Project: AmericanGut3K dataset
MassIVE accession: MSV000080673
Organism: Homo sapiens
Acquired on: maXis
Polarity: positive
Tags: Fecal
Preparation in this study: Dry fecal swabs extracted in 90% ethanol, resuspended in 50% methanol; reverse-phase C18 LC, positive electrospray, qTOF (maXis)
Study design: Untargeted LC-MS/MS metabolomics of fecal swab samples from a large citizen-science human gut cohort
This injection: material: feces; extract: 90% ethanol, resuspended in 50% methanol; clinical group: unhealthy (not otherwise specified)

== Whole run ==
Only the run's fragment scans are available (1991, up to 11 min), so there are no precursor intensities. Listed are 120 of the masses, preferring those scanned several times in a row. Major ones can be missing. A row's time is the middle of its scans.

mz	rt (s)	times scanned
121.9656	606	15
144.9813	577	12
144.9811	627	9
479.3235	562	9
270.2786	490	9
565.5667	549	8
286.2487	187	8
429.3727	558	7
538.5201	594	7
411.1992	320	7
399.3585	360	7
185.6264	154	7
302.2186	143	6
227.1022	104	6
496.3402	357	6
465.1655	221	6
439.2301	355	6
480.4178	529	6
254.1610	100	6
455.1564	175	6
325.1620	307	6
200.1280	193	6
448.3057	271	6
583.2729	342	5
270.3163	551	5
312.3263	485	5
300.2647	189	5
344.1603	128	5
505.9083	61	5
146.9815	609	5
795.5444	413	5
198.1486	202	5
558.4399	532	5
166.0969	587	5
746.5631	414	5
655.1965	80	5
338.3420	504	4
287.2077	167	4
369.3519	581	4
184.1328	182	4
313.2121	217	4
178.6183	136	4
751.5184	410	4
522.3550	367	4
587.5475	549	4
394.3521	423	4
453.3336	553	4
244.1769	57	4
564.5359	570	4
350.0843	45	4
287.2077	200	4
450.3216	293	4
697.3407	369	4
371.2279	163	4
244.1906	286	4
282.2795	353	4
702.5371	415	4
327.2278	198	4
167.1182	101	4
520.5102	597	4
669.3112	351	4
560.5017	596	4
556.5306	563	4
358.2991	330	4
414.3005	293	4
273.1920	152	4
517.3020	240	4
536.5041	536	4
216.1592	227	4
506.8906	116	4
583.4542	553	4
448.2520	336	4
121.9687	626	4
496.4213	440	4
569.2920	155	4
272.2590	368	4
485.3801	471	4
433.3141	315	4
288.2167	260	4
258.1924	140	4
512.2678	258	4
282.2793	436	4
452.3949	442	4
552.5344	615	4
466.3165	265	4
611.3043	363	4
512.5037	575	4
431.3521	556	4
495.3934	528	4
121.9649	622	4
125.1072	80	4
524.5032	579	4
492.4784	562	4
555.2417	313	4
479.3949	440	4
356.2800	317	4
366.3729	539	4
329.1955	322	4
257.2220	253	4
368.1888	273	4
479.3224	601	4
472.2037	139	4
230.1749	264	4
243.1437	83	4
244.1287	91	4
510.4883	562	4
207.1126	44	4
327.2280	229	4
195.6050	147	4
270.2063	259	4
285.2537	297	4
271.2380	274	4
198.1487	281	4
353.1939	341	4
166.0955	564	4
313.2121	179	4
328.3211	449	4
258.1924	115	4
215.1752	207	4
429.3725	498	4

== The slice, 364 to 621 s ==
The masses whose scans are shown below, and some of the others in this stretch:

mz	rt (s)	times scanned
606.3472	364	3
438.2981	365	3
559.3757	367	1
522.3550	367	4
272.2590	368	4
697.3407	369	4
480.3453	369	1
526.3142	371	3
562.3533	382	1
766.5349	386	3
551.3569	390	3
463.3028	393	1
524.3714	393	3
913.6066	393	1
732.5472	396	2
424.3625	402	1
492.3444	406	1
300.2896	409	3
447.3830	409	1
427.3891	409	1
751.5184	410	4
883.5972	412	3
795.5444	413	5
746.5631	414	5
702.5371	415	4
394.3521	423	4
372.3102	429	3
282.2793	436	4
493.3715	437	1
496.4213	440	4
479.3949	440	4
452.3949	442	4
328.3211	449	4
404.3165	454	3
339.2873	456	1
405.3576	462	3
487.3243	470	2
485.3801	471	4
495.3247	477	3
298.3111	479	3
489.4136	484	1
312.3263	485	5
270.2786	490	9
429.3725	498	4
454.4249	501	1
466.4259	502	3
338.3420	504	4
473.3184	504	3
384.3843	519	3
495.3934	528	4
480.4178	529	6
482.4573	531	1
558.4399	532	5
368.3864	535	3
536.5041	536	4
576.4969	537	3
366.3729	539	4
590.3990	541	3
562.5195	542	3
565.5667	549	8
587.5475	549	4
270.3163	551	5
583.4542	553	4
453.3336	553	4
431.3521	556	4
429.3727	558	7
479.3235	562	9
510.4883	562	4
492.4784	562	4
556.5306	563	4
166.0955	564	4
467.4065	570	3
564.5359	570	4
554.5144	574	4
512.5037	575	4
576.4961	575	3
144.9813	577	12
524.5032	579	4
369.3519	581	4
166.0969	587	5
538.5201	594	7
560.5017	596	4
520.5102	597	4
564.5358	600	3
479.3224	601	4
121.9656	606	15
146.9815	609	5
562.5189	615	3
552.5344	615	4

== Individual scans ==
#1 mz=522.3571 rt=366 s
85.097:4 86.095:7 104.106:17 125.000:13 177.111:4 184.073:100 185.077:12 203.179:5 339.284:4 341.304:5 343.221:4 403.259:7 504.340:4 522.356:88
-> LPC 18:1, C26H52NO7P, [M+H]+; lysophosphatidylcholine by its class-specific fragments. Double-bond position and branching are not determined.
Peak assignments:
  m/z 522.356 C26H53NO7P+ precursor
  m/z 403.259 C21H40O5P+
  m/z 341.304 C21H41O3+
  m/z 203.179 C15H23+
  m/z 184.073 C5H15NO4P+
  m/z 125.000 C2H6O4P+
  m/z 86.095 C5H12N+

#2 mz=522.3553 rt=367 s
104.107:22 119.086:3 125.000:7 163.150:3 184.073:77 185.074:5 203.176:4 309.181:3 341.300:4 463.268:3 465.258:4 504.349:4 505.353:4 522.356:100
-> Fragments are those of a lysophosphatidylcholine. Mass fits LPC 18:1, C26H52NO7P, as [M+H]+.
Peak assignments:
  m/z 522.356 C26H53NO7P+ precursor
  m/z 309.181 C14H30O5P+
  m/z 184.073 C5H15NO4P+
  m/z 125.000 C2H6O4P+
  m/z 104.107 C5H14NO+

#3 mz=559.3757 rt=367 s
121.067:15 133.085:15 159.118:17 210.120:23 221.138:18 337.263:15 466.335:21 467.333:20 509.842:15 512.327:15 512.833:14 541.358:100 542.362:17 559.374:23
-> Ion formula probably C32H51N2O6+. This scan alone may not settle the call.

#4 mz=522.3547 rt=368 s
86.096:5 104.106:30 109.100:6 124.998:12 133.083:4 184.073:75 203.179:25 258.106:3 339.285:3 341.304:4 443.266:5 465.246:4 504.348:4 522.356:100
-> [M+H]+ of LPC 18:1, C26H52NO7P (rule-based lipid annotation).
Peak assignments:
  m/z 522.356 C26H53NO7P+ precursor
  m/z 341.304 C21H41O3+
  m/z 203.179 C15H23+
  m/z 184.073 C5H15NO4P+
  m/z 104.106 C5H14NO+
  m/z 86.096 C5H12N+

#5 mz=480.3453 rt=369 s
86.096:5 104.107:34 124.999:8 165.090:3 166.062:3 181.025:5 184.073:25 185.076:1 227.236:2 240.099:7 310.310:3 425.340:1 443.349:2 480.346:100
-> Ion C24H51NO6P+, likely [M+H]+ of C24H50NO6P; structure open. Class: Glycerophospholipids.
Peak assignments:
  m/z 480.346 C24H51NO6P+ precursor
  m/z 310.310 C20H40NO+
  m/z 240.099 C8H19NO5P+
  m/z 227.236 C15H31O+
  m/z 184.073 C5H15NO4P+
  m/z 181.025 C5H10O5P+
  m/z 166.062 C5H13NO3P+
  m/z 165.090 C10H13O2+
  m/z 124.999 C2H6O4P+
  m/z 104.107 C5H14NO+
  m/z 86.096 C5H12N+

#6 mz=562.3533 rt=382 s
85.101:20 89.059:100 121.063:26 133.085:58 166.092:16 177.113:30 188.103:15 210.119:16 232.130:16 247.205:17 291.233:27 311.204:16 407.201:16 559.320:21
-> Fragments with one fitting formula: 89.059 C4H9O2+, 85.101 C6H13+.

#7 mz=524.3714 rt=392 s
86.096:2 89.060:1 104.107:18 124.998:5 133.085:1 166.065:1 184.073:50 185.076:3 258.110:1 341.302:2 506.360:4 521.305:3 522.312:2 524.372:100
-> LPC 18:0, C26H54NO7P, [M+H]+; lysophosphatidylcholine by its class-specific fragments.
Peak assignments:
  m/z 524.372 C26H55NO7P+ precursor
  m/z 506.360 C26H53NO6P+ (H2O lost)
  m/z 341.302 C21H41O3+
  m/z 184.073 C5H15NO4P+
  m/z 124.998 C2H6O4P+
  m/z 104.107 C5H14NO+
  m/z 86.096 C5H12N+

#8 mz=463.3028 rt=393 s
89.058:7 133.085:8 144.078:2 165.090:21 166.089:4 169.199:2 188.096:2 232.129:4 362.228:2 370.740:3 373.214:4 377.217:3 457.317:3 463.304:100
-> Ion C25H44NaO6+, likely [M+Na]+ of C25H44O6; structure open. This ion alone may not settle the call.
Peak assignments:
  m/z 463.304 C25H44NaO6+ precursor
  m/z 165.090 C10H13O2+

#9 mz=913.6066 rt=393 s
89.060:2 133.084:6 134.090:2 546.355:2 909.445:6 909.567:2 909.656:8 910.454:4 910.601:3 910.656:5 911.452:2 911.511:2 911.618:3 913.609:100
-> Ion formula probably C44H90NaO17+. This ion alone may not settle the call.

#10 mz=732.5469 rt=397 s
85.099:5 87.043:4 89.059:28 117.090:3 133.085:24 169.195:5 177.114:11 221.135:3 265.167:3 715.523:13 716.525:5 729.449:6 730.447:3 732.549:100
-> Ion formula C36H78NO13+; adduct and structure open.
Peak assignments:
  m/z 732.549 C36H78NO13+ precursor
  m/z 177.114 C11H15NO+•
  m/z 169.195 C12H25+
  m/z 133.085 C6H13O3+
  m/z 117.090 C6H13O2+
  m/z 89.059 C4H9O2+
  m/z 87.043 C4H7O2+

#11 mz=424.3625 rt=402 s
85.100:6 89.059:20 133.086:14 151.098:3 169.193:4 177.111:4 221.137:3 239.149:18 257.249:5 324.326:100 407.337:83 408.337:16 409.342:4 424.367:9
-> Ion formula C22H50NO6+; adduct and structure open.
Peak assignments:
  m/z 407.337 C22H47O6+ (NH3 lost)
  m/z 324.326 C21H42NO+
  m/z 239.149 C10H23O6+
  m/z 85.100 C6H13+

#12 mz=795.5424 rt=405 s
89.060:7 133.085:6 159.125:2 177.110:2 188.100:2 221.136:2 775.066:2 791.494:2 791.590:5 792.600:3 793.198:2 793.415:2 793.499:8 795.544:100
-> Ion formula probably C39H80NaO14+. This ion alone may not settle the call.

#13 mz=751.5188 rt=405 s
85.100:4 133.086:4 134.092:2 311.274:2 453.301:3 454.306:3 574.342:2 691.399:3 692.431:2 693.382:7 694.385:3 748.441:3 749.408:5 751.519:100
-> Ion formula probably C37H76NaO13+. This ion alone may not settle the call.

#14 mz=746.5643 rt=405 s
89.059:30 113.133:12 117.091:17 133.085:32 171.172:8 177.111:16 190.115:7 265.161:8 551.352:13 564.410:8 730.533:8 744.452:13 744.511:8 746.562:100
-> Ion formula C37H80NO13+; adduct and structure open. This scan alone may not settle the call.

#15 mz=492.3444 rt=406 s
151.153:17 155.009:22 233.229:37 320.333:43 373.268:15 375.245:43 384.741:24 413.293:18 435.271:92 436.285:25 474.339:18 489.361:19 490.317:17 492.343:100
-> Ion formula probably C25H51NO6P+. This scan alone may not settle the call.

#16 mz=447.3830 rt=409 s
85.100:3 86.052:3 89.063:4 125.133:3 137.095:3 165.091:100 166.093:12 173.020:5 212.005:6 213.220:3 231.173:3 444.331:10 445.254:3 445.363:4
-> Tentative formulas, best first: C29H51O3+ 0.37.

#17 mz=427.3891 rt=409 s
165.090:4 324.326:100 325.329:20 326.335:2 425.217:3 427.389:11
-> [M+H]+ of C25H50N2O3; a weak lead is carboxymethyl-dimethyl-[3-(octadecanoylamino)propyl]azanium, CCCCCCCCCCCCCCCCCC(=O)NCCC[N+](C)(C)CC(=O)[O-] or something close to it.
Peak assignments:
  m/z 427.389 C25H51N2O3+ precursor
  m/z 324.326 C21H42NO+

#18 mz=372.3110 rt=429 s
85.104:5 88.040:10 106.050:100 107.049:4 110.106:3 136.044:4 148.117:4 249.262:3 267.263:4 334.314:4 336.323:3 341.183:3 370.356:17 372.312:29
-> Ion formula C21H42NO4+; adduct and structure open.
Peak assignments:
  m/z 372.312 C21H42NO4+ precursor
  m/z 106.050 C3H8NO3+

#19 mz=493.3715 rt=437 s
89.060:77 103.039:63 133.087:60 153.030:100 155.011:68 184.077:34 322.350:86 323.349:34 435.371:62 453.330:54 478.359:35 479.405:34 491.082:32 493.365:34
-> Fragments with one fitting formula: 103.039 C4H7O3+, 89.060 C4H9O2+.

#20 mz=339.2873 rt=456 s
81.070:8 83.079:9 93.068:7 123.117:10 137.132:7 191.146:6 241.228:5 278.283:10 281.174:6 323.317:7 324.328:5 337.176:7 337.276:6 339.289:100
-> Ion formula probably C21H39O3+. This scan alone may not settle the call.

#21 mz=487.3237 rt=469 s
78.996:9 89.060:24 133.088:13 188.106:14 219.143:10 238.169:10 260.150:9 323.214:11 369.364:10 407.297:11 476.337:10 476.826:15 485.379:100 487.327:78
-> Fragments with one fitting formula: 89.060 C4H9O2+.

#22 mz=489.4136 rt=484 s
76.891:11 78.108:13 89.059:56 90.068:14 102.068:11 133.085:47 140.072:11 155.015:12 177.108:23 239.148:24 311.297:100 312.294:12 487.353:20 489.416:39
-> Ion formula probably C28H57O6+.

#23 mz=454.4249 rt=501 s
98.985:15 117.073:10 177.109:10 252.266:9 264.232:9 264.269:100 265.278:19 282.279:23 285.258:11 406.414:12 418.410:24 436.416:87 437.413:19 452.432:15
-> [M+H]+ of Cer 28:1;O2, C28H55NO3 (rule-based lipid annotation).
Peak assignments:
  m/z 282.279 C18H36NO+
  m/z 264.269 C18H34N+

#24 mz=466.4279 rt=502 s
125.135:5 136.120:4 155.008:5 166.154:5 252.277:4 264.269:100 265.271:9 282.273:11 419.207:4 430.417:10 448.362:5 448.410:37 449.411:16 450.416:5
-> Ion formula C29H56NO3+; adduct and structure open. This scan alone may not settle the call.

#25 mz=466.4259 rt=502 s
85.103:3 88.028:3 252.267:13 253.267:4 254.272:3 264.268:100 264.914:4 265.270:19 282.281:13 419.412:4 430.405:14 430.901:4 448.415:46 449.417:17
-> ceramide; Cer 29:2;O2; C29H55NO3; [M+H]+.
Peak assignments:
  m/z 448.415 C29H54NO2+ (H2O lost)
  m/z 430.405 C29H52NO+ (2 H2O lost)
  m/z 264.268 C18H34N+
  m/z 252.267 C17H34N+

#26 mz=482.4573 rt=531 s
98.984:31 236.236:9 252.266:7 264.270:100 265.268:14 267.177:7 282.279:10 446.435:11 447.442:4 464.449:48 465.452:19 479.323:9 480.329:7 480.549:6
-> The fragments point to ceramide: Cer 18:1;O2/12:0, C30H59NO3, [M+H]+. Double-bond positions are not determined.
Peak assignments:
  m/z 446.435 C30H56NO+ (2 H2O lost)
  m/z 282.279 C18H36NO+
  m/z 236.236 C16H30N+

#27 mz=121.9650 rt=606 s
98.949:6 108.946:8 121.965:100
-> Reads as inorganic or metal-containing ion. This scan alone may not settle the call.

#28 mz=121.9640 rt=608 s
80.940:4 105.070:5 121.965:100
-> Reads as inorganic or metal-containing ion. This scan alone may not settle the call.

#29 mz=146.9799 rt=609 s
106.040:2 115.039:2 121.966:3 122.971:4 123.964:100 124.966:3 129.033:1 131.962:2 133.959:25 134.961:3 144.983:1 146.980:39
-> Reads as inorganic or metal-containing ion.

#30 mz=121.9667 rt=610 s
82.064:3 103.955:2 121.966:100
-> Reads as inorganic or metal-containing ion. This scan alone may not settle the call.

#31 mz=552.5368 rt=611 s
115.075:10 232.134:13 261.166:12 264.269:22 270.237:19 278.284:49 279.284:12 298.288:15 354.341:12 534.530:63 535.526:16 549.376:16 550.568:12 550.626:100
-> Ion formula C35H70NO3+; adduct and structure open. This scan alone may not settle the call.

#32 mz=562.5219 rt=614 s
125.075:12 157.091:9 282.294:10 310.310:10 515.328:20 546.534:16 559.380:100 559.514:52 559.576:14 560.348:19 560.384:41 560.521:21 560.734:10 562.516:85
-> Ion formula probably C36H68NO3+. This scan alone may not settle the call. Some main peaks are unassigned, so the spectrum may be mixed.

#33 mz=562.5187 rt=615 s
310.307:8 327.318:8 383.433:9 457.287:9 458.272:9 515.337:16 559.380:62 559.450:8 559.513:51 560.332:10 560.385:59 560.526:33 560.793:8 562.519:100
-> Ion formula C36H68NO3+; adduct and structure open. This scan alone may not settle the call.

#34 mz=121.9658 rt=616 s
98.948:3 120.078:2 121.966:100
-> Reads as inorganic or metal-containing ion. This scan alone may not settle the call.

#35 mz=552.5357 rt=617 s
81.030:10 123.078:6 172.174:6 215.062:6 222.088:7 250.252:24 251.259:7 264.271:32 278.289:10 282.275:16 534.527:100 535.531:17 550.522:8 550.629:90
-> Ion formula C35H70NO3+; adduct and structure open.

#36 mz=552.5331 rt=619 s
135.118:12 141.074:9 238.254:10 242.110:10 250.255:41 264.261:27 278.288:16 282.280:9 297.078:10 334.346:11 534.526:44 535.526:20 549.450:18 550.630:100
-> Ion formula probably C35H70NO3+. Some main peaks are unassigned, so the spectrum may be mixed.

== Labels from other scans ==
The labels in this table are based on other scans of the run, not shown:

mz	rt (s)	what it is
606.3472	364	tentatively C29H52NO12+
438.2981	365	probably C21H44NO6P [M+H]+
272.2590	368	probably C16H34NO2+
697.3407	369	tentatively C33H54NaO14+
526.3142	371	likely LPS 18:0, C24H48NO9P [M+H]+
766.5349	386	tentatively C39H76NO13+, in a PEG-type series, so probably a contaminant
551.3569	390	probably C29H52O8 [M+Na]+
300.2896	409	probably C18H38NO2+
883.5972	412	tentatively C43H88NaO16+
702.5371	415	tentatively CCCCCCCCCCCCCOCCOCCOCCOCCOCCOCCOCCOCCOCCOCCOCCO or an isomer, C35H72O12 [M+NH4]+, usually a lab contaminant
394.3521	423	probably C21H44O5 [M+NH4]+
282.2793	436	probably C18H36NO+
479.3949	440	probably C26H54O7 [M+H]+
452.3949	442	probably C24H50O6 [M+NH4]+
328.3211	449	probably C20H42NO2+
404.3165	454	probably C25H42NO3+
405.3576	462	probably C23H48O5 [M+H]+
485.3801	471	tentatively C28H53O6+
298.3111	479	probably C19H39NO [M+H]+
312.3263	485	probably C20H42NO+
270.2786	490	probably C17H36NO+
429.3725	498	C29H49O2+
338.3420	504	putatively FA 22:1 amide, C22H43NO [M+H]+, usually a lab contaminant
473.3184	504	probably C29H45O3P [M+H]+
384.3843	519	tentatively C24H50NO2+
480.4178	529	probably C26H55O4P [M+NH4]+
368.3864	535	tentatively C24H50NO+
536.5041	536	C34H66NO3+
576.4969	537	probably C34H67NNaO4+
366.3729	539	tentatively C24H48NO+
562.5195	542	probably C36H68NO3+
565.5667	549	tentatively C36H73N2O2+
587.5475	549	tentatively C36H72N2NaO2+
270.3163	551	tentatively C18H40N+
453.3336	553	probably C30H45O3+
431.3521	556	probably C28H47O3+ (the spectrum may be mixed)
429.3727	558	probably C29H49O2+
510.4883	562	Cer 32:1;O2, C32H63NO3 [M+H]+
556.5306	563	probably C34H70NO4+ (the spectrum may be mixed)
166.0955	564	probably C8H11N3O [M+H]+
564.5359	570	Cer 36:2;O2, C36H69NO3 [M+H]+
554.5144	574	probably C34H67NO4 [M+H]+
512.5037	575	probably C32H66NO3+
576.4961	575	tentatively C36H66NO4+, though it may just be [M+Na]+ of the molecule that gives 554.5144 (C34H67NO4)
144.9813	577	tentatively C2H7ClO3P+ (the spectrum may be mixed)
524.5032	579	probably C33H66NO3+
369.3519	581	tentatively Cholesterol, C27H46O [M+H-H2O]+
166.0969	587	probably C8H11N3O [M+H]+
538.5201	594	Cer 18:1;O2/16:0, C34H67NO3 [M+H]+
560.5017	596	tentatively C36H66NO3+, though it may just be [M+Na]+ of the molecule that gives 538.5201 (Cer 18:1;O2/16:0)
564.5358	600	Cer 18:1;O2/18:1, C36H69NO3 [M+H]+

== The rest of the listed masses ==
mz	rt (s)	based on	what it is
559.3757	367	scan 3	tentatively C32H51N2O6+
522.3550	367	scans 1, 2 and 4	LPC 18:1, C26H52NO7P [M+H]+
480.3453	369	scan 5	probably C24H50NO6P [M+H]+
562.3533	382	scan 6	no label
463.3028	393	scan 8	probably C25H44O6 [M+Na]+
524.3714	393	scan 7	LPC 18:0, C26H54NO7P [M+H]+
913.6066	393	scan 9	tentatively C44H90NaO17+
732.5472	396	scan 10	C36H78NO13+, in a PEG-type series, so probably a contaminant
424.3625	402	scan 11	C22H50NO6+, in a PEG-type series, so probably a contaminant
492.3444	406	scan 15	tentatively C25H51NO6P+
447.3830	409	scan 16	no label
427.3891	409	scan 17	tentatively carboxymethyl-dimethyl-[3-(octadecanoylamino)propyl]azanium or an isomer, C25H50N2O3 [M+H]+, usually a lab contaminant
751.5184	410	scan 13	tentatively C37H76NaO13+
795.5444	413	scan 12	tentatively C39H80NaO14+
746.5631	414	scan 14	probably C37H80NO13+, in a PEG-type series, so probably a contaminant
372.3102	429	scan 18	C21H42NO4+
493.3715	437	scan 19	no label
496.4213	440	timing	probably [M+NH4]+ of the molecule that gives 479.3949 (C26H54O7)
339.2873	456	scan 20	tentatively C21H39O3+
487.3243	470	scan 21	no label
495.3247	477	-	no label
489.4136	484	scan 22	tentatively C28H57O6+
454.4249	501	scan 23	Cer 28:1;O2, C28H55NO3 [M+H]+
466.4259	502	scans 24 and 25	Cer 29:2;O2, C29H55NO3 [M+H]+
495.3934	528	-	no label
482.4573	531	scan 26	Cer 18:1;O2/12:0, C30H59NO3 [M+H]+
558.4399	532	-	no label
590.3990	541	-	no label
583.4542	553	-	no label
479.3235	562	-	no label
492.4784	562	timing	probably [M+H-H2O]+ of the molecule that gives 510.4883 (Cer 32:1;O2)
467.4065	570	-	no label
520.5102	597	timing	probably [M+H-H2O]+ of the molecule that gives 538.5201 (Cer 18:1;O2/16:0)
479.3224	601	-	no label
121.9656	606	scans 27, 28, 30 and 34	probably an inorganic or metal-containing ion
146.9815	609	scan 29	probably an inorganic or metal-containing ion
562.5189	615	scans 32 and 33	tentatively C36H68NO3+ (the spectrum may be mixed)
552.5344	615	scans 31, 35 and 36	probably C35H70NO3+

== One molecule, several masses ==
- At 440 s, 2 masses probably come from one molecule, C26H54O7: 479.3949 [M+H]+ and 496.4213 [M+NH4]+.
- At 562 s, 2 masses probably come from one molecule, Cer 32:1;O2 (C32H63NO3): 510.4883 [M+H]+ and 492.4784 [M+H-H2O]+.
- At 594 s, 2 masses probably come from one molecule, Cer 18:1;O2/16:0 (C34H67NO3): 538.5201 [M+H]+ and 520.5102 [M+H-H2O]+.